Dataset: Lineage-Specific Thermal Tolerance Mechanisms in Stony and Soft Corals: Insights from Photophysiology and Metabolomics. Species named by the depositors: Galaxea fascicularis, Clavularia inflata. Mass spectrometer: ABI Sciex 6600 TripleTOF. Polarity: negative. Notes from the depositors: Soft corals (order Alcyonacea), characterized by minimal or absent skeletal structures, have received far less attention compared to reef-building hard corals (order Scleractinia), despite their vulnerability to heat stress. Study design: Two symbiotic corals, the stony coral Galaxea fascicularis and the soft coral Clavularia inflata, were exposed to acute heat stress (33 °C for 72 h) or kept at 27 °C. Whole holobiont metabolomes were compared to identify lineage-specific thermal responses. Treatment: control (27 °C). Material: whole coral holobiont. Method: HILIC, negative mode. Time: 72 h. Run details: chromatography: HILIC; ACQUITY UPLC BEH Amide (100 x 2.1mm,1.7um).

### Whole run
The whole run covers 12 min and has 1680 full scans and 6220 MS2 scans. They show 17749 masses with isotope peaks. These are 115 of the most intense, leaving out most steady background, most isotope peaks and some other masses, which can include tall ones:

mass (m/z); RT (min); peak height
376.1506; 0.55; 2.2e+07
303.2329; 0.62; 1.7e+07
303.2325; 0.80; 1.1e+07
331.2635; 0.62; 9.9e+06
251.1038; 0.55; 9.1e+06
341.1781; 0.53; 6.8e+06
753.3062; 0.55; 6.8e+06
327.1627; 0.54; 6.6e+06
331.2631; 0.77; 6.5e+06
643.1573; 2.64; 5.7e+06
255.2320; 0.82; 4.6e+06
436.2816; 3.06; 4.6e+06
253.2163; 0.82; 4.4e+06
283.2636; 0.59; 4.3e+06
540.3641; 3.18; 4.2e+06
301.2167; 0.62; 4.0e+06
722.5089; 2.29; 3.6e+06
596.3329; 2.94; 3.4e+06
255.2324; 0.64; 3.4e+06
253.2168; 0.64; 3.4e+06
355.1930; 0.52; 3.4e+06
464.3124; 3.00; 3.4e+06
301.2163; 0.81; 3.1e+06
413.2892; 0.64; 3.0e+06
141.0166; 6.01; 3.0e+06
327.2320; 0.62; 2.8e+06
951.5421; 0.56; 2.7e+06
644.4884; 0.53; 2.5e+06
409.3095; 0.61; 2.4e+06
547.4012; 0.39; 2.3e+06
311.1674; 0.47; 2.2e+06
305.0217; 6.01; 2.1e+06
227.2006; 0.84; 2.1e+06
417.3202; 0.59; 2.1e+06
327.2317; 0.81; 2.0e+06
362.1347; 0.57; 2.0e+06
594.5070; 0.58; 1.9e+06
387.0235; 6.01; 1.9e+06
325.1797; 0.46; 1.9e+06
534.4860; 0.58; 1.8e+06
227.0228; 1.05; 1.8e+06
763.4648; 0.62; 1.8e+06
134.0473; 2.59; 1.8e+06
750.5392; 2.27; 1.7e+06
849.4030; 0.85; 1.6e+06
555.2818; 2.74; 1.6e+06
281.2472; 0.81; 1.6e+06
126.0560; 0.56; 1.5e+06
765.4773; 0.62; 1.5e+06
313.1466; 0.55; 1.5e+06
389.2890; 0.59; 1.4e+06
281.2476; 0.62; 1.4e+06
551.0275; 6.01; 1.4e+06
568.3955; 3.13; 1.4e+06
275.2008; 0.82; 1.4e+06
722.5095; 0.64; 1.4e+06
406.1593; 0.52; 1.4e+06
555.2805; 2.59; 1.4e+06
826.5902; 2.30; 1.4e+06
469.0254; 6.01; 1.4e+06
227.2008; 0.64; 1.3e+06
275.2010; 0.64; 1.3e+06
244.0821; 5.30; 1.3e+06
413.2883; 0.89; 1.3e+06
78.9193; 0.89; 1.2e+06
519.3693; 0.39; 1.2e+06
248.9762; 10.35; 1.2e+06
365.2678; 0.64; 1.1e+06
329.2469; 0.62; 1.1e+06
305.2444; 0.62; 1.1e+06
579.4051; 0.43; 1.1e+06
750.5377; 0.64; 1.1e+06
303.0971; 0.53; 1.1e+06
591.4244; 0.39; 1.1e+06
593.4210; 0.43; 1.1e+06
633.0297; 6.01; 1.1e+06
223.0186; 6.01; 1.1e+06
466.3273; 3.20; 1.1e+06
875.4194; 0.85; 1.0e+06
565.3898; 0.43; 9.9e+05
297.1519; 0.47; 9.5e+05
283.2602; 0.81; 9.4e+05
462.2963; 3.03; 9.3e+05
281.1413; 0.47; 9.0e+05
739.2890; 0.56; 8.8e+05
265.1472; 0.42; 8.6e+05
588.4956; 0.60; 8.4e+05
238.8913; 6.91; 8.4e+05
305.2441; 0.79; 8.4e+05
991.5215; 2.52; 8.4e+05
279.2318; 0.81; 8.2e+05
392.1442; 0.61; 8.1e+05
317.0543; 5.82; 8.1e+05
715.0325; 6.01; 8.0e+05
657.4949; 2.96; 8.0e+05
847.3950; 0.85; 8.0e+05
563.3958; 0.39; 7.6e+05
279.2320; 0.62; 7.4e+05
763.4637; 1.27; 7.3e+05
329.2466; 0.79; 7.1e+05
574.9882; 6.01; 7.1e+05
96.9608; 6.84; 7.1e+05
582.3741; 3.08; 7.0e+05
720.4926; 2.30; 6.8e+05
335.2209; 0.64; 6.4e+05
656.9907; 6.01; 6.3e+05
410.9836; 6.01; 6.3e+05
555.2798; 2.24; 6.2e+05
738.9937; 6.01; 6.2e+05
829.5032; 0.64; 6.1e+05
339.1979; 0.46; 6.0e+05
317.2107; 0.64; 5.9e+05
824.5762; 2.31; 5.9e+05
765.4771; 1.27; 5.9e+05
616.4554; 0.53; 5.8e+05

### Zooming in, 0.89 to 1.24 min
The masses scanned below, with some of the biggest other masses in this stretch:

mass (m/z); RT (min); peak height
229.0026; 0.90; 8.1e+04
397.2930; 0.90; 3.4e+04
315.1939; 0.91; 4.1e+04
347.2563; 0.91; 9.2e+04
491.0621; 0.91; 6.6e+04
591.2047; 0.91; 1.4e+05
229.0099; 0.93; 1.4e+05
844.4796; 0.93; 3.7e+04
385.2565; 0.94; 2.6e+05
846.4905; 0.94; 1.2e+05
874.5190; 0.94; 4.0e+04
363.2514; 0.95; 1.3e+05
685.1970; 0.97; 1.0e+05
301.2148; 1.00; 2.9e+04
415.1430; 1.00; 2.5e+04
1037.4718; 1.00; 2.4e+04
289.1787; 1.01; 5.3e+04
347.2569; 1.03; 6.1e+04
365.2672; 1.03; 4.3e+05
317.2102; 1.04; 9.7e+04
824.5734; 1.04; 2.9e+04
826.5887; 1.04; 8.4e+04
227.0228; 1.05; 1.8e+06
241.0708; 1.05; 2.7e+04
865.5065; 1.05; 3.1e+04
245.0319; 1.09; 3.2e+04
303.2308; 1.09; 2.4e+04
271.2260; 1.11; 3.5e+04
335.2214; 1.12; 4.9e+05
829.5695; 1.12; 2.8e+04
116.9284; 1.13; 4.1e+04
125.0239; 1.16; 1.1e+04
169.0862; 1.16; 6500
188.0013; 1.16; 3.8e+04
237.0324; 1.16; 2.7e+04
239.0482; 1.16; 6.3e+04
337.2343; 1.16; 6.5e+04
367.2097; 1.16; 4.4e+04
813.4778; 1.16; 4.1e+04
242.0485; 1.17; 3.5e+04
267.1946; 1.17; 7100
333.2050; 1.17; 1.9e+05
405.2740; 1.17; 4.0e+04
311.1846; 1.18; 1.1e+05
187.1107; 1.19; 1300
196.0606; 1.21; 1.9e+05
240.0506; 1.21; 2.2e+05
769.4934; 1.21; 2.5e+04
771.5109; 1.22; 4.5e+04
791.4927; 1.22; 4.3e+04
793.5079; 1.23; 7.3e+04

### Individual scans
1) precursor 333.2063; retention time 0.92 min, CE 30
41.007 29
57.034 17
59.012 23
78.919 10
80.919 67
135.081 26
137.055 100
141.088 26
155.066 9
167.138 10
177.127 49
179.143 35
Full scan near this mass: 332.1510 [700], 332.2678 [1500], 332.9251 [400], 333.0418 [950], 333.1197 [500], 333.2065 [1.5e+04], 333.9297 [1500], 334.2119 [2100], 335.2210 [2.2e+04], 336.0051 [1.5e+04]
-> Ion formula C20H29O4-; adduct and structure open. This scan alone may not settle the call. Much of the strong signal is not assigned to this ion.

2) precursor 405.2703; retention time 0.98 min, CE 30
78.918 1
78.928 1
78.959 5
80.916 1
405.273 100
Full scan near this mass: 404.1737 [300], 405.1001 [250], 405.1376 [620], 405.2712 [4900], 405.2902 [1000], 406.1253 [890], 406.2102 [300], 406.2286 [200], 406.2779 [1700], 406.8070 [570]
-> Best ion formula, uncertain: C21H42O5P-. This scan alone may not settle the call.
Fragment ions: m/z 78.959 O3P-; m/z 405.273 C21H42O5P- (precursor)

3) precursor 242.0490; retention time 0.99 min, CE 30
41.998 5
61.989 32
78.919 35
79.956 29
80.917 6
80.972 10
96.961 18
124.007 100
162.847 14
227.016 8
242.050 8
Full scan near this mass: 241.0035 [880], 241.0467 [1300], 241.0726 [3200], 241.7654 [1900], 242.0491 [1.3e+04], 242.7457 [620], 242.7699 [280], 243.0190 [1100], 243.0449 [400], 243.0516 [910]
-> Best ion formula, uncertain: C10H12NO4S-. Class: Benzene and substituted derivatives.
Fragment ions: m/z 41.998 CNO-; m/z 96.961 HO4S-; m/z 124.007 C2H6NO3S-; m/z 242.050 C10H12NO4S- (precursor)

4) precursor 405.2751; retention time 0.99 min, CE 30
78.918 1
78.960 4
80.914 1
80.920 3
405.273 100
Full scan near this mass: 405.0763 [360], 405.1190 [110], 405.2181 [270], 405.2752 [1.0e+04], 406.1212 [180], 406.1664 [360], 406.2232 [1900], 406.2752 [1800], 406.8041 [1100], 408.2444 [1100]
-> Best ion formula, uncertain: C21H42O5P-.

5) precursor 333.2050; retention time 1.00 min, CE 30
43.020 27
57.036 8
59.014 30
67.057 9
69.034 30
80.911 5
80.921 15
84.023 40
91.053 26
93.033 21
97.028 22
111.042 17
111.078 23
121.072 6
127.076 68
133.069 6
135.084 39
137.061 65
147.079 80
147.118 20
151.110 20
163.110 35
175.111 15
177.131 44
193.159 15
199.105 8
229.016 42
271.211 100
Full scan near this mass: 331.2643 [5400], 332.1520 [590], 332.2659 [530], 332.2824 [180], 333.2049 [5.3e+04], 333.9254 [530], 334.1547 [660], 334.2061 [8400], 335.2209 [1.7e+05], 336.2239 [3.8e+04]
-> Ion formula C20H29O4-; adduct and structure open. Class: Fatty Acyls.
Chance of each structure for C20H30O4 [M-H]-: 8-J2-IsoP, CCCCCC1C(=O)C=CC1C=CC(O)CC=CCCCC(=O)O (0.05); 11-epi-8-A2-IsoP, CCCCCC1C=CC(=O)C1C=CC(O)CC=CCCCC(=O)O (0.03); something else (0.92)
Fragment ions: m/z 43.020 C2H3O-; m/z 57.036 C3H5O-; m/z 59.014 C2H3O2-; m/z 67.057 C5H7-; m/z 69.034 C4H5O-; m/z 91.053 C7H7-; m/z 93.033 C6H5O-; m/z 97.028 C5H5O2-; m/z 127.076 C7H11O2-; m/z 137.061 C8H9O2-; m/z 147.079 C10H11O-; m/z 147.118 C11H15-; m/z 175.111 C12H15O-; m/z 193.159 C13H21O-

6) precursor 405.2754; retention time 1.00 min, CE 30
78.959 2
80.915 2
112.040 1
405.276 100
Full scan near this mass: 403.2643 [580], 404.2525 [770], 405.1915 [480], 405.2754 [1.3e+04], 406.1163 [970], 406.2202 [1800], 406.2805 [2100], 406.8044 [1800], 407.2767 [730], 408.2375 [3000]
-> Best ion formula, uncertain: C21H42O5P-.

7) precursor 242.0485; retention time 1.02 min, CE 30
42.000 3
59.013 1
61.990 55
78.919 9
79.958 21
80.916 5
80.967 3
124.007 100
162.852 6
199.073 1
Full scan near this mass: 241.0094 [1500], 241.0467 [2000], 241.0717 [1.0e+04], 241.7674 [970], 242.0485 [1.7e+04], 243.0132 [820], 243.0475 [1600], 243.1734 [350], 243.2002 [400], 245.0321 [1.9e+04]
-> Best ion formula, uncertain: C10H12NO4S-. Class: Benzene and substituted derivatives.
Fragment ions: m/z 124.007 C2H6NO3S-

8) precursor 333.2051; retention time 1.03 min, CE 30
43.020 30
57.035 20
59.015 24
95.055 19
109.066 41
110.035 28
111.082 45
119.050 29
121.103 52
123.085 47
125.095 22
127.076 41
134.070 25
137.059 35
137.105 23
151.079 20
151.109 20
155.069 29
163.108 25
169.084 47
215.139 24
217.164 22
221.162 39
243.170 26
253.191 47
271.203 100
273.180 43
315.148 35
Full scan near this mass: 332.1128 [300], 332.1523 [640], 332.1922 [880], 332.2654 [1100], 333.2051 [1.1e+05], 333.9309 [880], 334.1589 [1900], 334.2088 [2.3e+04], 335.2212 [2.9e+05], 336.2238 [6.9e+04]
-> Ion formula C20H29O4-; adduct and structure open. Much of the strong signal is not assigned to this ion.

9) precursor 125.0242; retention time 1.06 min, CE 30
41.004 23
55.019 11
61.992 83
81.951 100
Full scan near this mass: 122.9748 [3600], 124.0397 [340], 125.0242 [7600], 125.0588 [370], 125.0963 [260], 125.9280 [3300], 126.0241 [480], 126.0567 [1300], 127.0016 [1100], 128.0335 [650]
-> Ion formula C6H5O3-; adduct and structure open. Much of the strong signal is not assigned to this ion.

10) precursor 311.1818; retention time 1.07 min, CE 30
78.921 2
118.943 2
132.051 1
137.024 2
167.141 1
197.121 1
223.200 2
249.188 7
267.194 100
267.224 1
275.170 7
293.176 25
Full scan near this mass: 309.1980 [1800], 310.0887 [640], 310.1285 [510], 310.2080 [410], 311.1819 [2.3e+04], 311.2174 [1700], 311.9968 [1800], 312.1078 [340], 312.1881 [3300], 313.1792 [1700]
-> Ion C17H27O5-, likely [M-H]- of C17H28O5; structure open.
Chance of each structure for C17H28O5 [M-H]-: 11-(2-hydroxy-3,4-dimethyl-5-oxofuran-2-yl)undecanoic acid, CC1=C(C)C(O)(CCCCCCCCCCC(=O)O)OC1=O (0.35); something else (0.65)
Fragment ions: m/z 249.188 C16H25O2- (CH2O3 lost); m/z 267.194 C16H27O3- (CO2 lost); m/z 293.176 C17H25O4- (H2O lost)

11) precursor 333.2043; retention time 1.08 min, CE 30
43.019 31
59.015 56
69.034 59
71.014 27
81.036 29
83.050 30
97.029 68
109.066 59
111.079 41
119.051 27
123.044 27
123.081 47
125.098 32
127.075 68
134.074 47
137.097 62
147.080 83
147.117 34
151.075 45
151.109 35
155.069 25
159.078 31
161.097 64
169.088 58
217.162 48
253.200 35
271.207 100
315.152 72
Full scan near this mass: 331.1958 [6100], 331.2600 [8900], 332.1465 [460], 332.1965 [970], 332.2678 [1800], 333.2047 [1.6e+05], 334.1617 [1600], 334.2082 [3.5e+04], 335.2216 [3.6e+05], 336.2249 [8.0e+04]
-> Ion C20H29O4-, likely [M-H]- of C20H30O4; structure open.
Fragment ions: m/z 43.019 C2H3O-; m/z 59.015 C2H3O2-; m/z 69.034 C4H5O-; m/z 71.014 C3H3O2-; m/z 81.036 C5H5O-; m/z 83.050 C5H7O-; m/z 97.029 C5H5O2-; m/z 109.066 C7H9O-; m/z 119.051 C8H7O-; m/z 123.044 C7H7O2-; m/z 123.081 C8H11O-; m/z 125.098 C8H13O-; m/z 127.075 C7H11O2-; m/z 137.097 C9H13O-; m/z 147.080 C10H11O-; m/z 147.117 C11H15-; m/z 151.075 C9H11O2-; m/z 161.097 C11H13O-; m/z 169.088 C9H13O3-; m/z 217.162 C15H21O-; m/z 271.207 C19H27O- (CH2O3 lost)

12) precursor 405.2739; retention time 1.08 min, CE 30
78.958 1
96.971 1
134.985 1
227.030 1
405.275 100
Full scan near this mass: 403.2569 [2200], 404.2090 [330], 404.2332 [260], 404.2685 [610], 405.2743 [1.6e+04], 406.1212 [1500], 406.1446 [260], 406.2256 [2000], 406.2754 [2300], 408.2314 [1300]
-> Best ion formula, uncertain: C21H42O5P-.
Chance of each structure for C21H43O5P [M-H]-: phosphono henicosanoate, CCCCCCCCCCCCCCCCCCCCC(=O)OP(=O)(O)O (0.37); 1-octadecoxyprop-1-enyl dihydrogen phosphate, CC=C(OCCCCCCCCCCCCCCCCCC)OP(=O)(O)O (0.04); something else (0.59)
Fragment ions: m/z 78.958 O3P-; m/z 96.971 H2O4P-; m/z 134.985 C3H4O4P-; m/z 405.275 C21H42O5P- (precursor)

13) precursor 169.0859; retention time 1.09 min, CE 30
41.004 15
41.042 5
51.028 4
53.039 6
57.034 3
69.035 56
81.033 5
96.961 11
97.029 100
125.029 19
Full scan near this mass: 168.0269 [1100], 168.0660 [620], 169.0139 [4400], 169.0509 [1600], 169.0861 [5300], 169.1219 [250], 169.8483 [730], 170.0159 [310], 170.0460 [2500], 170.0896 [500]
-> Appears at about the same time as scan 11, whose fragments include this mass, so it may be a piece broken off in the ion source. From this scan alone: Best ion formula, uncertain: C9H13O3-. May be an in-source fragment. The spectrum may be mixed.
Fragment ions: m/z 41.004 C2HO-; m/z 53.039 C4H5-; m/z 69.035 C4H5O-; m/z 81.033 C5H5O- (C4H8O2 lost); m/z 97.029 C5H5O2- (C4H8O lost)

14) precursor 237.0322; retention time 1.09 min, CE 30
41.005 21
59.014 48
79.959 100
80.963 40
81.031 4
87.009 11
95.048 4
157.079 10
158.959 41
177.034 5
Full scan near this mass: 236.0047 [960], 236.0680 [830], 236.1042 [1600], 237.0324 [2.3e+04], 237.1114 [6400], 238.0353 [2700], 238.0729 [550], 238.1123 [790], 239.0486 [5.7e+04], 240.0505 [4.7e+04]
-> Best ion formula, uncertain: C10H9N2O3S-.
Chance of each structure for C10H10N2O3S [M-H]-: 3,4-diaminonaphthalene-1-sulfonic acid, Nc1cc(S(=O)(=O)O)c2ccccc2c1N (0.13); something else (0.87)
Fragment ions: m/z 59.014 C2H3O2-; m/z 87.009 C3H3O3-

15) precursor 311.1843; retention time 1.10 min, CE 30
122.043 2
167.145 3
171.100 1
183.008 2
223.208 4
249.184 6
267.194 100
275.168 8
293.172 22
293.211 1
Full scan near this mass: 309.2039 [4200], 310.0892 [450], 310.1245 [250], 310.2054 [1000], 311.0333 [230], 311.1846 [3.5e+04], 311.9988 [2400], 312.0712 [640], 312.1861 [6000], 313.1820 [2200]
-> Ion C17H27O5-, likely [M-H]- of C17H28O5; structure open.
Chance of each structure for C17H28O5 [M-H]-: 11-(2-hydroxy-3,4-dimethyl-5-oxofuran-2-yl)undecanoic acid, CC1=C(C)C(O)(CCCCCCCCCCC(=O)O)OC1=O (0.35); something else (0.65)
Fragment ions: m/z 223.208 C15H27O- (C2O4 lost); m/z 249.184 C16H25O2- (CH2O3 lost); m/z 267.194 C16H27O3- (CO2 lost); m/z 275.168 C17H23O3- (2 H2O lost); m/z 293.172 C17H25O4- (H2O lost)

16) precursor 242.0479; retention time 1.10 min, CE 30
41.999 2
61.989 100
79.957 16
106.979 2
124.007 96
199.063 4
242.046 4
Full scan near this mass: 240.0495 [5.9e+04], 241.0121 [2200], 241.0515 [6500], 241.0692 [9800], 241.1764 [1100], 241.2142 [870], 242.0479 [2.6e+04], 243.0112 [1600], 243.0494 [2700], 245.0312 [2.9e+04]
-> Ion formula C10H10NO6-; adduct and structure open. The selected precursor is its M+2 isotope peak.

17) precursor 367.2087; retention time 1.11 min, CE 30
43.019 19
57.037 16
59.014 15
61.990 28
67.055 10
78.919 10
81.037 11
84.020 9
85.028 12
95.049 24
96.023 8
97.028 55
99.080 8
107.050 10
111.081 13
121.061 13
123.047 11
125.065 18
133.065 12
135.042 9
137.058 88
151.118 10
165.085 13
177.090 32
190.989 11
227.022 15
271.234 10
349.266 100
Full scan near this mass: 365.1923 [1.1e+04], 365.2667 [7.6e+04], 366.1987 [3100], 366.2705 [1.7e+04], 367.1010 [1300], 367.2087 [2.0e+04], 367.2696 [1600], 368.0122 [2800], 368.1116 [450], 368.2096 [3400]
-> Best ion formula, uncertain: C20H31O6-. This scan alone may not settle the call. Much of the strong signal is not assigned to this ion.

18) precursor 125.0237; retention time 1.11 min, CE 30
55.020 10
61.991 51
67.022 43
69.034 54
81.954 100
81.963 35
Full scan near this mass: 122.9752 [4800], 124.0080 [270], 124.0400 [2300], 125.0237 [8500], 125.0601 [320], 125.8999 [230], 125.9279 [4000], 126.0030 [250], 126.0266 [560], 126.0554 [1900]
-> Ion formula C6H5O3-; adduct and structure open. Much of the strong signal is not assigned to this ion.

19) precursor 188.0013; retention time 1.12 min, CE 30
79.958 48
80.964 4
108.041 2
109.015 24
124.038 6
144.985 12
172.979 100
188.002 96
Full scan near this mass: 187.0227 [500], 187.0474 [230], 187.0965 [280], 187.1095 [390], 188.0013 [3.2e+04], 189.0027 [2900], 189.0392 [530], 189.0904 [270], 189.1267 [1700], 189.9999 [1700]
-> Ion C6H6NO4S-, likely [M-H]- of C6H7NO4S; structure open.
Chance of each structure for C6H7NO4S [M-H]-: 5-methoxypyridine-3-sulfonic acid, COc1cncc(S(=O)(=O)O)c1 (0.22); 6-methoxypyridine-3-sulfonic acid, COc1ccc(S(=O)(=O)O)cn1 (0.17); something else (0.61)
Fragment ions: m/z 124.038 C6H6NO2- (O2S lost); m/z 188.002 C6H6NO4S- (precursor)

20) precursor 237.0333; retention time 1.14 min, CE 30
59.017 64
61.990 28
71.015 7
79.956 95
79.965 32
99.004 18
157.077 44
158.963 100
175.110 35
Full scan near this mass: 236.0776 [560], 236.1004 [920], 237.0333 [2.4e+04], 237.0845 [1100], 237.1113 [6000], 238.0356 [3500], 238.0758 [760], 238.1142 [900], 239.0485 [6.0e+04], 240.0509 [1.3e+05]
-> Reads as inorganic or metal-containing ion. This scan alone may not settle the call.

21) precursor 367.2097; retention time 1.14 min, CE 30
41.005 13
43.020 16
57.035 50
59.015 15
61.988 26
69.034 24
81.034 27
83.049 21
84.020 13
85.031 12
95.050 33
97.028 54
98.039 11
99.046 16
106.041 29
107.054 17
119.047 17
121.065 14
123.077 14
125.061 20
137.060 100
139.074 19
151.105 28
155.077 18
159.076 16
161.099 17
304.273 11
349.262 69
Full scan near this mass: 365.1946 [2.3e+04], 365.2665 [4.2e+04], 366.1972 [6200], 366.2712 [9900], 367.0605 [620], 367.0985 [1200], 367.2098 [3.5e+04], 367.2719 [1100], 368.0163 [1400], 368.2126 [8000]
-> Ion formula C20H31O6-; adduct and structure open.
Fragment ions: m/z 41.005 C2HO-; m/z 43.020 C2H3O-; m/z 57.035 C3H5O-; m/z 59.015 C2H3O2-; m/z 69.034 C4H5O-; m/z 81.034 C5H5O-; m/z 83.049 C5H7O-; m/z 85.031 C4H5O2-; m/z 95.050 C6H7O-; m/z 97.028 C5H5O2-; m/z 99.046 C5H7O2-; m/z 121.065 C8H9O-; m/z 125.061 C7H9O2-; m/z 137.060 C8H9O2-; m/z 161.099 C11H13O-

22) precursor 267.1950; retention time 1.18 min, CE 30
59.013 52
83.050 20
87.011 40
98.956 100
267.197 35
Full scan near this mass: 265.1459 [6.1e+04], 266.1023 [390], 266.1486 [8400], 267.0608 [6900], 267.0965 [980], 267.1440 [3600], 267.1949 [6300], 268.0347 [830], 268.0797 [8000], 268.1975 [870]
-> Comes out with scan 10, which has this ion among its fragments, so it may be a piece broken off in the ion source. Without that clue: Best ion formula, uncertain: C16H27O3-. This scan alone may not settle the call. The spectrum may be mixed.

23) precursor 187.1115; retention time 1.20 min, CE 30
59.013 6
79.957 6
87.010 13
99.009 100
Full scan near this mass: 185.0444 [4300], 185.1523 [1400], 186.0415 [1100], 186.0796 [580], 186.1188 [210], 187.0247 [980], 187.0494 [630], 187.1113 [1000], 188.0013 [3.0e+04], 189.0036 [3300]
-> Best ion formula, uncertain: C13H15O-. May be an in-source fragment. Much of the strong signal is not assigned to this ion. The spectrum may be mixed.

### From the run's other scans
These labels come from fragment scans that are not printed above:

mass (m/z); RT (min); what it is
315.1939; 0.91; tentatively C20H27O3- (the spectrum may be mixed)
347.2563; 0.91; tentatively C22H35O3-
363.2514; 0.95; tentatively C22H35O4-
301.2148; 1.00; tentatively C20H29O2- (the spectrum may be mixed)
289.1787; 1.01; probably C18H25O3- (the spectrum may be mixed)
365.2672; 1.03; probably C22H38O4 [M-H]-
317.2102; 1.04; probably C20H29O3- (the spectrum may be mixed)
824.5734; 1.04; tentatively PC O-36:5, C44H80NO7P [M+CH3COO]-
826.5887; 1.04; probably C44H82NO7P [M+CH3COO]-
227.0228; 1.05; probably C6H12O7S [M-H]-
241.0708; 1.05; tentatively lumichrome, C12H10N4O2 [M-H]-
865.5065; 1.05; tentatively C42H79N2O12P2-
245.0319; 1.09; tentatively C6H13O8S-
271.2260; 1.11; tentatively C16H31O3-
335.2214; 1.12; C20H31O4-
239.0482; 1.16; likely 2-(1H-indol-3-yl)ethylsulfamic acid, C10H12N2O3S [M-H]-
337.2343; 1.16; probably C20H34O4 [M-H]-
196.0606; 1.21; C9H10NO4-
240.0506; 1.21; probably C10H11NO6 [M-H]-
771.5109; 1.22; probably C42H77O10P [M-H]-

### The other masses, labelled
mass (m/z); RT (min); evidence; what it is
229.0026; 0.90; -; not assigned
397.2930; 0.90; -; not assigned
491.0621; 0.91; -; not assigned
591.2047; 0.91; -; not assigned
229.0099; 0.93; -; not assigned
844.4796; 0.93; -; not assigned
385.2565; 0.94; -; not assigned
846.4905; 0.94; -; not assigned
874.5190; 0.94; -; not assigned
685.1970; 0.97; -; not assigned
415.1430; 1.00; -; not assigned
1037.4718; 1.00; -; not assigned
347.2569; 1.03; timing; probably [M-H-H2O]- of the molecule that gives 365.2672 (C22H38O4)
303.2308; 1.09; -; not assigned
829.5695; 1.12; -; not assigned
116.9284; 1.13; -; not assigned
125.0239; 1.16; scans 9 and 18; probably C6H5O3- (the spectrum may be mixed)
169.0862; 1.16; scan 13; tentatively C9H13O3- (the spectrum may be mixed)
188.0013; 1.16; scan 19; probably C6H7NO4S [M-H]-
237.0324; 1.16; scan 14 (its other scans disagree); tentatively C10H9N2O3S-
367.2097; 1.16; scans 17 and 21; tentatively C20H31O6- (the spectrum may be mixed)
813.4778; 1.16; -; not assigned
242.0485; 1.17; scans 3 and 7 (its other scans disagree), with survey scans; probably an isotope peak of 240.0506, and not the ion that its scan alone suggests
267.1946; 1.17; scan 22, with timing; C16H27O3-, probably an in-source fragment of the molecule that gives 311.1846 (C17H28O5)
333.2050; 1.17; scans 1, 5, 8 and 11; probably C20H30O4 [M-H]-
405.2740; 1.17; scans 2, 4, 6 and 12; tentatively C21H42O5P-
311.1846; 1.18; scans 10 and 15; probably C17H28O5 [M-H]-
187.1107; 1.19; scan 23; tentatively C13H15O- (the spectrum may be mixed)
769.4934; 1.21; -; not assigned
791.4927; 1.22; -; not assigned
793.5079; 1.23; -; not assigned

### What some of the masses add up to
- At 1.03 min, 2 masses probably come from one molecule, C22H38O4: 365.2672 [M-H]- and 347.2569 [M-H-H2O]-.
- At 1.18 min, 2 masses probably come from one molecule, C17H28O5: 311.1846 [M-H]- and 267.1946 fragment.